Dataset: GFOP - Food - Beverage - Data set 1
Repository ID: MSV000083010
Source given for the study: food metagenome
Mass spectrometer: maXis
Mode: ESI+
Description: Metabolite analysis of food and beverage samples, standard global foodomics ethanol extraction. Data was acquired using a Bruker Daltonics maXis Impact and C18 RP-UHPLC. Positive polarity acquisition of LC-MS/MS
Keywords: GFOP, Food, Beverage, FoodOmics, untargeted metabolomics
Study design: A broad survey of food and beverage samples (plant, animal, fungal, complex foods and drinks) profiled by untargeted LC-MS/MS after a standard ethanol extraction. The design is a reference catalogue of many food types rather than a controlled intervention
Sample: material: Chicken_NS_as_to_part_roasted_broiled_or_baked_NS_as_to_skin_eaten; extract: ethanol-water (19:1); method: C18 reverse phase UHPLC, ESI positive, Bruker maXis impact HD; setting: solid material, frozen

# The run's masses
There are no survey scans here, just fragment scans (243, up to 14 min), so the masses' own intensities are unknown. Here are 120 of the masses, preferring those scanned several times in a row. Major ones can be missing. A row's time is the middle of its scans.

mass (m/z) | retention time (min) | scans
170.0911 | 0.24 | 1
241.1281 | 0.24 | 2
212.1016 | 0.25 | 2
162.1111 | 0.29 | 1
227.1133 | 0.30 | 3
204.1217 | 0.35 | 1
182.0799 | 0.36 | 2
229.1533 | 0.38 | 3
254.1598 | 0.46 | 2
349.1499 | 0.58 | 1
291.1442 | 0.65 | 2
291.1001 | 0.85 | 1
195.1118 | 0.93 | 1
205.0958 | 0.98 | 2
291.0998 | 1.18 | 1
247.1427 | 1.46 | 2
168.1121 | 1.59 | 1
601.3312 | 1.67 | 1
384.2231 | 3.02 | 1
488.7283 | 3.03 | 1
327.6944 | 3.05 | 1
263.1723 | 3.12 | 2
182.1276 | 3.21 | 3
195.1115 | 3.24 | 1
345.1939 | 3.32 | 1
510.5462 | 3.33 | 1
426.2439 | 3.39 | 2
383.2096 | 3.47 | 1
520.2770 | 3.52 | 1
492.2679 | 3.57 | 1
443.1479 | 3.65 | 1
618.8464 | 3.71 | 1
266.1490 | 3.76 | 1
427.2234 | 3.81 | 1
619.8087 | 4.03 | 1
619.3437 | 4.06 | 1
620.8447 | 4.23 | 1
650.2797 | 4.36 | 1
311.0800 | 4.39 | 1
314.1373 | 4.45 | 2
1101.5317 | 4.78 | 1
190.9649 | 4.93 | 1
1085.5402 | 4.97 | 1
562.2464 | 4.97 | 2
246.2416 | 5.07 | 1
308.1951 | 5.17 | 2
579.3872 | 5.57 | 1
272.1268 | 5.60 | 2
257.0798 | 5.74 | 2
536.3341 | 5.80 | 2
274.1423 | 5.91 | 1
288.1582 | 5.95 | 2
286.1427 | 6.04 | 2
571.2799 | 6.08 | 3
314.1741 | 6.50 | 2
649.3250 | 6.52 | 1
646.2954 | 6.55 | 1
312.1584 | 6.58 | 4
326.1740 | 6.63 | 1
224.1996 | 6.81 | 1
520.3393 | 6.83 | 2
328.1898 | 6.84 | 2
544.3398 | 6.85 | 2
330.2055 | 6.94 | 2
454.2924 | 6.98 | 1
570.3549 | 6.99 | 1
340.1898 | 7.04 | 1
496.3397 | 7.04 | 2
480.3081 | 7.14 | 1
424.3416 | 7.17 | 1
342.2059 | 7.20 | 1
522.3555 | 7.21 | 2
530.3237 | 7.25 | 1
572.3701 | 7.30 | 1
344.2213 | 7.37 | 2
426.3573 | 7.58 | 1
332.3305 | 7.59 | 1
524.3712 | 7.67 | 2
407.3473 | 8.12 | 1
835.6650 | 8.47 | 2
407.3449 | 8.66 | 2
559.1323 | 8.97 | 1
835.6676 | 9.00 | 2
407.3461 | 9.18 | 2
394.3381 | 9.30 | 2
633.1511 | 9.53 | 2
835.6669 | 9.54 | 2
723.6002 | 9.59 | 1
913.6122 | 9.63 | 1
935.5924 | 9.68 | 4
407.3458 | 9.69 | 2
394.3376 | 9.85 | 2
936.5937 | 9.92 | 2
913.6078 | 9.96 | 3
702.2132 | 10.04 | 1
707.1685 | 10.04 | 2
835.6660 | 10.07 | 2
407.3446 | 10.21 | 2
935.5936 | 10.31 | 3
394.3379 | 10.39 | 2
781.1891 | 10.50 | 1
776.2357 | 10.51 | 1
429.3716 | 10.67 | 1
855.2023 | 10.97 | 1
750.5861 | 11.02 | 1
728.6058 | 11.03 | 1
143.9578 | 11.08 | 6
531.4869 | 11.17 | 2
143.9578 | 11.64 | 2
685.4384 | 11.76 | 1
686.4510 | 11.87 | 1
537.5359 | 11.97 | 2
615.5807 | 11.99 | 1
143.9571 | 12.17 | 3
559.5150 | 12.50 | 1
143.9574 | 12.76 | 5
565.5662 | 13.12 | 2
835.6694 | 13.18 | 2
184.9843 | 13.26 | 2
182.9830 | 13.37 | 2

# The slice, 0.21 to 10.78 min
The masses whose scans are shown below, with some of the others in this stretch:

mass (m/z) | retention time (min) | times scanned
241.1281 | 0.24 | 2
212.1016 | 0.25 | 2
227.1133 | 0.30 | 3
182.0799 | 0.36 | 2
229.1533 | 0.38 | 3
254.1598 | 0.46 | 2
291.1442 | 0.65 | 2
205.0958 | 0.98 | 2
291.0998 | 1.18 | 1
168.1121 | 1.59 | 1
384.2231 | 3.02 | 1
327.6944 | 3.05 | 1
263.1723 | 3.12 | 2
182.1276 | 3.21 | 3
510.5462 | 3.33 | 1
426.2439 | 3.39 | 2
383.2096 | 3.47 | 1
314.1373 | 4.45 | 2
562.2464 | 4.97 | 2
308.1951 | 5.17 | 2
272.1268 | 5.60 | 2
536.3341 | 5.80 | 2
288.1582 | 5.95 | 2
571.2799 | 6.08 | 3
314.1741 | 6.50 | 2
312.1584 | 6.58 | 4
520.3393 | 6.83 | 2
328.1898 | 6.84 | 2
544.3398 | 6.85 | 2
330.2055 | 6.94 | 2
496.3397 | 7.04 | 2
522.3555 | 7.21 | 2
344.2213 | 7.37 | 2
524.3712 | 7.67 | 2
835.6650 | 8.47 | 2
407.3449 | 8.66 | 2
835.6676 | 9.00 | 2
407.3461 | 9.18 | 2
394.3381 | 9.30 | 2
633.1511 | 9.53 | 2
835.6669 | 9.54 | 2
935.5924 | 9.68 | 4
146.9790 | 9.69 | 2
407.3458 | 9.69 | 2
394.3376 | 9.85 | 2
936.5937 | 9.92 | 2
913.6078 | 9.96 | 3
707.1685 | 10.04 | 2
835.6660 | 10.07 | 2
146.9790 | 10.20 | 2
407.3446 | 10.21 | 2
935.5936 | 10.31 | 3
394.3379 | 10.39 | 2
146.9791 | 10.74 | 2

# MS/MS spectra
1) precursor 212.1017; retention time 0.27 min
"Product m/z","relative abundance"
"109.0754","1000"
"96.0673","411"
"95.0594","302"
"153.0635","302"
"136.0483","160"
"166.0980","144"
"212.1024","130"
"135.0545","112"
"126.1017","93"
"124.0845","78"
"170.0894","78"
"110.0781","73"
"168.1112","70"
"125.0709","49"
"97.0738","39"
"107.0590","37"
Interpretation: Likely N-Acetyl-3-methylhistidine, CC(=O)NC(Cc1cncn1C)C(=O)O (C9H13N3O3, [M+H]+).
Ranked candidates for C9H13N3O3 [M+H]+:
- N-Acetyl-3-methylhistidine, CC(=O)NC(Cc1cncn1C)C(=O)O, p=77%
- N-Acetyl-1-methyl-histidine, CC(=O)NC(Cc1cn(C)cn1)C(=O)O, p=3%
- something else, p=20%

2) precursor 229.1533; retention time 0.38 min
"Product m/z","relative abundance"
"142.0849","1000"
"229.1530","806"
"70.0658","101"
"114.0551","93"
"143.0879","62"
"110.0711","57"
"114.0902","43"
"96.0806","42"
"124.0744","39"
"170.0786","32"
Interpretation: Tentatively Tmap, CC(C(=O)N1CCCC1C(=O)[O-])[N+](C)(C)C (C11H21N2O3, [M]+).
Ranked candidates:
- Tmap, CC(C(=O)N1CCCC1C(=O)[O-])[N+](C)(C)C as [M]+, p=68%
- C[N+](C)(C)CCC(=O)N1CCCC1C(=O)O as [M]+ (in silico), p=3%
- something else, p=29%

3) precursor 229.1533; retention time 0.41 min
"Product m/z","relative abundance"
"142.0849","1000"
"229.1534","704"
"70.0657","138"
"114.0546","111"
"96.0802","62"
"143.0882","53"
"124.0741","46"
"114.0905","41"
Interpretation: Tentatively Tmap, CC(C(=O)N1CCCC1C(=O)[O-])[N+](C)(C)C (C11H21N2O3, [M]+).
Ranked candidates:
- Tmap, CC(C(=O)N1CCCC1C(=O)[O-])[N+](C)(C)C as [M]+, p=69%
- C[N+](C)(C)CCC(=O)N1CCCC1C(=O)O as [M]+ (in silico), p=3%
- something else, p=28%

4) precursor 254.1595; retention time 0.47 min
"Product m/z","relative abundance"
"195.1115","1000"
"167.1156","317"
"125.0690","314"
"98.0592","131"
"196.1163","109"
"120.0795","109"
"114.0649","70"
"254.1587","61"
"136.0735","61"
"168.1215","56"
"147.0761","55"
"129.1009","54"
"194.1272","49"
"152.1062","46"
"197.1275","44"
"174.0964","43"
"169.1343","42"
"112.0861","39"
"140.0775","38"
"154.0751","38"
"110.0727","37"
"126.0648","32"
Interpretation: [M+H]+ of C11H19N5O2; a weak lead is Verpacamide A, NC(N)=NCCCC1NC(=O)C2CCCN2C1=O or something close to it. Likely class: Carboxylic acids and derivatives.

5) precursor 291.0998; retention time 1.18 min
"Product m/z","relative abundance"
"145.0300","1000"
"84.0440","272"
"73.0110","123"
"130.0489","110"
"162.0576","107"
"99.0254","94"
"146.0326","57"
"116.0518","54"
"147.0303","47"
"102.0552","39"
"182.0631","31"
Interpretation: Tentatively CC=CSCC(NC(=O)CCC(N)C(=O)O)C(=O)O (C11H18N2O5S, [M+H]+).
Ranked candidates for C11H18N2O5S [M+H]+:
- CC=CSCC(NC(=O)CCC(N)C(=O)O)C(=O)O, p=64%
- something else, p=36%

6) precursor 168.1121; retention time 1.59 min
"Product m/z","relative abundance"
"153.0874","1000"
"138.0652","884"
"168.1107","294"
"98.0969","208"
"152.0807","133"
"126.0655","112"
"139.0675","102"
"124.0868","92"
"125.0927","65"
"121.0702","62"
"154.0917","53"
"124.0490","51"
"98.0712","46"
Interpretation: C8H14N3O+; most likely C8H13N3O as [M+H]+. No structure assigned. A better scan would help confirm this.

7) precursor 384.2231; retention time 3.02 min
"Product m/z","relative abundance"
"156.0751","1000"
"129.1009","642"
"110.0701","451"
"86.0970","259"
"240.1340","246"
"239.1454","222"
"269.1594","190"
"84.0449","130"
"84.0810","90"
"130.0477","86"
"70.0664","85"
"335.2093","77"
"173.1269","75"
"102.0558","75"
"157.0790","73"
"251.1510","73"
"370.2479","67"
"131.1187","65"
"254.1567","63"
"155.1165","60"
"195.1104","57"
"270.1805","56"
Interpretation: C17H30N5O5+; most likely C17H29N5O5 as [M+H]+. No structure assigned.
Ranked candidates for C17H29N5O5 [M+H]+:
- CC(C)CC(NC(=O)C(N)C(C)CO)C(=O)NC(Cc1cnc[nH]1)C(=O)O (in silico), p=14%
- CCC(C)C(NC(=O)C(N)C(C)CO)C(=O)NC(Cc1cnc[nH]1)C(=O)O (in silico), p=4%
- something else, p=82%

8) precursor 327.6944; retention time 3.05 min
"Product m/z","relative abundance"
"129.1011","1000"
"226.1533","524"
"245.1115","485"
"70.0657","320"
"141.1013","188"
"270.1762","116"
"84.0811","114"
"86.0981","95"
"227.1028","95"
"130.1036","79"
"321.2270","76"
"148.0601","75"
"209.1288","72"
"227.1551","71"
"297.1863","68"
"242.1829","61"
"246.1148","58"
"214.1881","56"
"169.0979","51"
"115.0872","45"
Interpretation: Fragments with one fitting formula: 84.0811 C5H10N+, 70.0657 C4H8N+. Commonly read as 70.0657 (proline immonium), though other structures fit.

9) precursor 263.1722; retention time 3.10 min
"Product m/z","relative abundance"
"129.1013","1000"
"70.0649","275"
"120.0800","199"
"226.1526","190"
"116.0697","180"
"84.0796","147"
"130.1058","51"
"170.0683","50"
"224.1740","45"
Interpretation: Ranked ion formulas (unconfirmed): C15H23N2O2+, score 0.10. Fragments with one fitting formula: 116.0697 C5H10NO2+, 84.0796 C5H10N+, 70.0649 C4H8N+. Commonly read as 70.0649 (proline immonium), though other structures fit.

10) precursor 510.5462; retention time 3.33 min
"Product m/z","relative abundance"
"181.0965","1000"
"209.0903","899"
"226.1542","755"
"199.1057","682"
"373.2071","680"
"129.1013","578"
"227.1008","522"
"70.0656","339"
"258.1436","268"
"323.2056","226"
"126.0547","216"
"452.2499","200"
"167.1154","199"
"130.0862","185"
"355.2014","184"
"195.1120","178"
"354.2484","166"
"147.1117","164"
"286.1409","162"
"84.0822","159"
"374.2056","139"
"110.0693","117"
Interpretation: Fragments with one fitting formula: 70.0656 C4H8N+. Commonly read as 70.0656 (proline immonium), though other structures fit.

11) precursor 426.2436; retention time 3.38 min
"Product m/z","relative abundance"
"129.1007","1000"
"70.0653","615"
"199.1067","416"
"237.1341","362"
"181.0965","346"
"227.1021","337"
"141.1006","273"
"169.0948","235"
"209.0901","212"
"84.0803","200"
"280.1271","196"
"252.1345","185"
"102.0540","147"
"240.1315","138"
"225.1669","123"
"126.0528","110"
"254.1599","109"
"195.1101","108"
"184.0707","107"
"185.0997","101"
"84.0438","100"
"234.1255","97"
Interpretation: Fragments with one fitting formula: 102.0540 C4H8NO2+, 84.0803 C5H10N+, 70.0653 C4H8N+. Commonly read as 84.0803 (lysine or pipecolate immonium), 70.0653 (proline immonium), though other structures fit.

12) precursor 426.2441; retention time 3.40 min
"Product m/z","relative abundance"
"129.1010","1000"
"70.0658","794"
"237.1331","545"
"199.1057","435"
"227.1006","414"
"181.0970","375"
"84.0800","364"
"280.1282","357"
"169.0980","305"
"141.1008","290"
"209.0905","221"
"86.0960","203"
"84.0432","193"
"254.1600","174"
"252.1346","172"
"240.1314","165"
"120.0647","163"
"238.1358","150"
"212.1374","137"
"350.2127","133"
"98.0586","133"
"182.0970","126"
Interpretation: Fragments with one fitting formula: 86.0960 C5H12N+, 84.0800 C5H10N+, 70.0658 C4H8N+. Commonly read as 86.0960 (leucine or isoleucine immonium), 84.0800 (lysine or pipecolate immonium), 70.0658 (proline immonium), though other structures fit.

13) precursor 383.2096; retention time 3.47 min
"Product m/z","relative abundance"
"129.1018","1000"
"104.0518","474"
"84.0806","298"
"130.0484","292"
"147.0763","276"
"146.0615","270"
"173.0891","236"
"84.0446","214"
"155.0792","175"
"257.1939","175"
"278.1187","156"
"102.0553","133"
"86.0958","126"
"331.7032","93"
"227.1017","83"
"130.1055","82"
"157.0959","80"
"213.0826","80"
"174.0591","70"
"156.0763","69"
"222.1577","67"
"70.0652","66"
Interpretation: Fragments with one fitting formula: 102.0553 C4H8NO2+, 86.0958 C5H12N+, 84.0806 C5H10N+, 84.0446 C4H6NO+, 70.0652 C4H8N+. Commonly read as 84.0806 (lysine or pipecolate immonium), 84.0446 (glutamate or glutamine fragment), though other structures fit.

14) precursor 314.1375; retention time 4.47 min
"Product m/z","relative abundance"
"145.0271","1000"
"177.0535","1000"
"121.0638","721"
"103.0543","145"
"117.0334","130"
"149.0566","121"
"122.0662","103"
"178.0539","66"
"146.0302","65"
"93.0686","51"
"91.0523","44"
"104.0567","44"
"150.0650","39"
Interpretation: Ion formula C18H20NO4+; adduct and structure open. A better scan would help confirm this.

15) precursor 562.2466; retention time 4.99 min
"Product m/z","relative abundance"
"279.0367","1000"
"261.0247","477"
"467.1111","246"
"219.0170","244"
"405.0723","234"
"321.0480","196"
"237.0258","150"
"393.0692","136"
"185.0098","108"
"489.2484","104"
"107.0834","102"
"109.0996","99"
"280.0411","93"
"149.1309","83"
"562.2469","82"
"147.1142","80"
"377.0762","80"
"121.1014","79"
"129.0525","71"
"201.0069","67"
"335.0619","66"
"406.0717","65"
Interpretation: Fragments with one fitting formula: 121.1014 C9H13+.

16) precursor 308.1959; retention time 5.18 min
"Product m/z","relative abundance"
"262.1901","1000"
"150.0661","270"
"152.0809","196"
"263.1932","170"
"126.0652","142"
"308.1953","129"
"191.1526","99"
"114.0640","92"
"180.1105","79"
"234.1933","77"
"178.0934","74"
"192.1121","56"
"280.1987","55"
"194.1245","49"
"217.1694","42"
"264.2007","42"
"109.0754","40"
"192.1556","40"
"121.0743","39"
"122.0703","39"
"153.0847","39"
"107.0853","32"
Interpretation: C16H26N3O3+; most likely C16H25N3O3 as [M+H]+. No structure assigned.

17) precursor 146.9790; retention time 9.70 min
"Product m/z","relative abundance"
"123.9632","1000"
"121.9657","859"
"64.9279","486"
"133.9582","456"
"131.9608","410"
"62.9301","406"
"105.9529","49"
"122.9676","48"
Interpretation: Reads as inorganic or metal-containing ion.

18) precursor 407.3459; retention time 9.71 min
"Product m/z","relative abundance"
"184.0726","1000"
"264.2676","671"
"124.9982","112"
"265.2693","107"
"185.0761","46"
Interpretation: Ranked ion formulas (unconfirmed): C21H47N2O5+, score 0.10.

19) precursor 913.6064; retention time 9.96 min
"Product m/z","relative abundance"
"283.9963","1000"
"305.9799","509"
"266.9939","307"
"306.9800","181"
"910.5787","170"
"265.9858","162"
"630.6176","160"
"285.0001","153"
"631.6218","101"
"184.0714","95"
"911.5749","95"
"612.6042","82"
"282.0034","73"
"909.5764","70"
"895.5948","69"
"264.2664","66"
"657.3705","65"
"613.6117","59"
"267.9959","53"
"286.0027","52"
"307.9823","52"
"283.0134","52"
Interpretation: Best ion formula, uncertain: C50H92KNaO8P+. This ion alone may not settle the call.

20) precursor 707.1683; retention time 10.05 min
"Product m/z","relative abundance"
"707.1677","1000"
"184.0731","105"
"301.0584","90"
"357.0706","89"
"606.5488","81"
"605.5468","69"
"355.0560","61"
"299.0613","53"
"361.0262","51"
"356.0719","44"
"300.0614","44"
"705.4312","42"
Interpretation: Reads as siloxane background ion. A better scan would help confirm this.

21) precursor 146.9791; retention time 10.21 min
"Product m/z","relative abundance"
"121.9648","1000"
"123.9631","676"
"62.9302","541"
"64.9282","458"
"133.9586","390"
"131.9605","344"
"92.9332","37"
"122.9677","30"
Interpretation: Reads as inorganic or metal-containing ion.

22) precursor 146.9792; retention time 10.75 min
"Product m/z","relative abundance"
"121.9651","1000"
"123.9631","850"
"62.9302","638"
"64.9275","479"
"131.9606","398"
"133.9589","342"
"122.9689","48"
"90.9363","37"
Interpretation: Reads as inorganic or metal-containing ion.

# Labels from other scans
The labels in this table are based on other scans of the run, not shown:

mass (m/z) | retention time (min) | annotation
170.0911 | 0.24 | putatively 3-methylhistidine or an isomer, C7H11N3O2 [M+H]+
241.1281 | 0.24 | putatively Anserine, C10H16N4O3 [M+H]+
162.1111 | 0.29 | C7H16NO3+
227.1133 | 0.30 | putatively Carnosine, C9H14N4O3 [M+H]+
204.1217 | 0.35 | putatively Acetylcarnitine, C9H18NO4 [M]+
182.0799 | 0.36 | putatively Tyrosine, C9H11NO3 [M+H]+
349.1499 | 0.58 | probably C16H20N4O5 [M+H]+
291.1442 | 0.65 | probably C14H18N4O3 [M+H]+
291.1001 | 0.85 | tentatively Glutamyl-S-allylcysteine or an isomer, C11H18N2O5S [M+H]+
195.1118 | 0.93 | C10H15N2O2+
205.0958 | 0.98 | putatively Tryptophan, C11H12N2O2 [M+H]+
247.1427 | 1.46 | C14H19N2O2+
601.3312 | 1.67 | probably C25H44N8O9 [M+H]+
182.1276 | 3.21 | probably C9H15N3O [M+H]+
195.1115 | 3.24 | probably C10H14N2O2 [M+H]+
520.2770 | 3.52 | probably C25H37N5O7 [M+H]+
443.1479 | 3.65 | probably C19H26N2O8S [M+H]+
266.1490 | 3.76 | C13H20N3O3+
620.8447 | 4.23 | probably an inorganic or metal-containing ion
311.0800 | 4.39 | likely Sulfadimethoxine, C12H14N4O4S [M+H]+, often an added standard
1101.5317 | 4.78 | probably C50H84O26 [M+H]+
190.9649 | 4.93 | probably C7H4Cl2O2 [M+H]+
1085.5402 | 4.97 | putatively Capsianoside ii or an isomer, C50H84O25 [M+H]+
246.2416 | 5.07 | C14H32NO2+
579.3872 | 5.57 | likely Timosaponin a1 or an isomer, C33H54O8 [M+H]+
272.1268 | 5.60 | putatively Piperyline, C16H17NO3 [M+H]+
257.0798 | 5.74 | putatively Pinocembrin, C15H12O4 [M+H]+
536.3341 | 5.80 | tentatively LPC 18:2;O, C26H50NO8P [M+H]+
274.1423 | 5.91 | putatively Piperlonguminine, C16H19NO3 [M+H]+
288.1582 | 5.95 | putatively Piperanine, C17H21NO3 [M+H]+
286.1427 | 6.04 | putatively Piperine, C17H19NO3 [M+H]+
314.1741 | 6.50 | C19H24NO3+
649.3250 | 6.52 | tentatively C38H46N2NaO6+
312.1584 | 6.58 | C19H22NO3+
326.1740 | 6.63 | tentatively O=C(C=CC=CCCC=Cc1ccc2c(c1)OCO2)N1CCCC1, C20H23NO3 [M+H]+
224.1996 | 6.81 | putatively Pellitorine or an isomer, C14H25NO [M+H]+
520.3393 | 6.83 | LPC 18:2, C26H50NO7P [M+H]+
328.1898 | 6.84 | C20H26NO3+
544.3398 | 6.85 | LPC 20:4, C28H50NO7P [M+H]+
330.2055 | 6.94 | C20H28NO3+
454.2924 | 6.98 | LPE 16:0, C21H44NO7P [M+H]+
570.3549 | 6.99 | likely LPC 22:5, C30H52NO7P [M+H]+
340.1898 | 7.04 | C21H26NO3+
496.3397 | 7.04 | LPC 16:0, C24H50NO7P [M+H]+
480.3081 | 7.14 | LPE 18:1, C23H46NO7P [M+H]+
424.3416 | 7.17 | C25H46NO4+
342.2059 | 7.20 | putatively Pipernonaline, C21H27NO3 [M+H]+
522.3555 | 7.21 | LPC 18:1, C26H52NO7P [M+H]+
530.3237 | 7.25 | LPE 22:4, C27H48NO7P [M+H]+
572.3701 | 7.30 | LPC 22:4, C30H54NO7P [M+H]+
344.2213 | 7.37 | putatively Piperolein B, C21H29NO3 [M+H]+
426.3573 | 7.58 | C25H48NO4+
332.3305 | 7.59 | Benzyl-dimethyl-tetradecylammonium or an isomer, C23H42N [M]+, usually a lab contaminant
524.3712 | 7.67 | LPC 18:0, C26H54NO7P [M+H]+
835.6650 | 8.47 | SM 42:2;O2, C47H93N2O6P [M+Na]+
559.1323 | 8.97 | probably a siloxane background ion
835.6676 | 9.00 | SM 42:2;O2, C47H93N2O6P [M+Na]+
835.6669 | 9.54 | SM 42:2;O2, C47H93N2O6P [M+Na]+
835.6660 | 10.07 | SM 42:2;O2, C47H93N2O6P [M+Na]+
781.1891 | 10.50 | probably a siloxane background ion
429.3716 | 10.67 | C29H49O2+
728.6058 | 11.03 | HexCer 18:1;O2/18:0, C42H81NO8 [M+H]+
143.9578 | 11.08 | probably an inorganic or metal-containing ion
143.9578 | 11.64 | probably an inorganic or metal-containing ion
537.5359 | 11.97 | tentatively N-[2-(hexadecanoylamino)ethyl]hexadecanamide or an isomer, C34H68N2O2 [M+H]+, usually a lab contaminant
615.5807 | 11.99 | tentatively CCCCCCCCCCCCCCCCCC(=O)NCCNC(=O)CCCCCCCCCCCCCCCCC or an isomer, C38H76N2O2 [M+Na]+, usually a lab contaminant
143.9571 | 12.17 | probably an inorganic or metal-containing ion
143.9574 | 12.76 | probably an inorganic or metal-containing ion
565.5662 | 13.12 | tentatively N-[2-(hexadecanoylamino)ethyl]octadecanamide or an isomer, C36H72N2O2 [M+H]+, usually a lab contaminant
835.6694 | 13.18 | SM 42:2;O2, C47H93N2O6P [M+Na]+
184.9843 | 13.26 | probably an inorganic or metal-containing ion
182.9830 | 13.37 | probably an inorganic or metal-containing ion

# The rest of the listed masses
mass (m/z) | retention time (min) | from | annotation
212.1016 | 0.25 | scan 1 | likely N-Acetyl-3-methylhistidine, C9H13N3O3 [M+H]+
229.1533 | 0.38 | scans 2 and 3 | tentatively Tmap, C11H21N2O3 [M]+
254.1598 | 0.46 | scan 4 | tentatively Verpacamide A or an isomer, C11H19N5O2 [M+H]+
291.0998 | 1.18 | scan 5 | tentatively CC=CSCC(NC(=O)CCC(N)C(=O)O)C(=O)O, C11H18N2O5S [M+H]+
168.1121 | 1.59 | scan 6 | probably C8H13N3O [M+H]+
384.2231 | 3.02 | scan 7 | probably C17H29N5O5 [M+H]+
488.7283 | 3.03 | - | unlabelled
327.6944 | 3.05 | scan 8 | unlabelled
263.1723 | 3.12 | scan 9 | unlabelled
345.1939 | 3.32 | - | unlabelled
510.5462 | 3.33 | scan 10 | unlabelled
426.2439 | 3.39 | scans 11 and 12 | unlabelled
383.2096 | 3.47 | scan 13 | unlabelled
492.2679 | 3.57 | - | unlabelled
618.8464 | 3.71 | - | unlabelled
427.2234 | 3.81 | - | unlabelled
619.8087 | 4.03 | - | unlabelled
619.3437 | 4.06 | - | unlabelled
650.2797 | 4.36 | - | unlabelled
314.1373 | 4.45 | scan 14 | probably C18H20NO4+
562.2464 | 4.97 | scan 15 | unlabelled
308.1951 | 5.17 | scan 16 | probably C16H25N3O3 [M+H]+
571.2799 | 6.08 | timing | probably [2M+H]+ of the molecule that gives 286.1427 (putatively Piperine)
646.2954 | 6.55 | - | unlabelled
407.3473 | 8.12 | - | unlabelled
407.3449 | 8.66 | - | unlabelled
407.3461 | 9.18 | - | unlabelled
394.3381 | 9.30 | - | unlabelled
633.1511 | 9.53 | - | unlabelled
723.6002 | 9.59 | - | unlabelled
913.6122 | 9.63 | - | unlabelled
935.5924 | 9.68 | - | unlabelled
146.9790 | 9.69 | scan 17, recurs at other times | probably an inorganic or metal-containing ion (perhaps background, or a peak's tail)
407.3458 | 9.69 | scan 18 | unlabelled
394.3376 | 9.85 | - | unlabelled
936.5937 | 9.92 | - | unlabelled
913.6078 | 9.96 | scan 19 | tentatively C50H92KNaO8P+
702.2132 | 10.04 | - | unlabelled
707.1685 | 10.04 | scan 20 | probably a siloxane background ion
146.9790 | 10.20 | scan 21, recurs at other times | probably an inorganic or metal-containing ion (perhaps background, or a peak's tail)
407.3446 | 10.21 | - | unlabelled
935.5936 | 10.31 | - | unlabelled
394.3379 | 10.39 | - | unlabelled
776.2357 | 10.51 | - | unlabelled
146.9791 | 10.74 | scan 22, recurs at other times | probably an inorganic or metal-containing ion (perhaps background, or a peak's tail)
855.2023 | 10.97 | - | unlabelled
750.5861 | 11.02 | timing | probably [M+Na]+ of the molecule that gives 728.6058 (HexCer 18:1;O2/18:0)
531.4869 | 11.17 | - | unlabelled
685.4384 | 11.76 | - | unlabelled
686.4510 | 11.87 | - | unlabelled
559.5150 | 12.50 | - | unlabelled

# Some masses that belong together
- At 6.04 min, 2 masses probably come from one molecule, putatively Piperine (C17H19NO3): 286.1427 [M+H]+ and 571.2799 [2M+H]+.
- At 11.03 min, 2 masses probably come from one molecule, HexCer 18:1;O2/18:0 (C42H81NO8): 728.6058 [M+H]+ and 750.5861 [M+Na]+.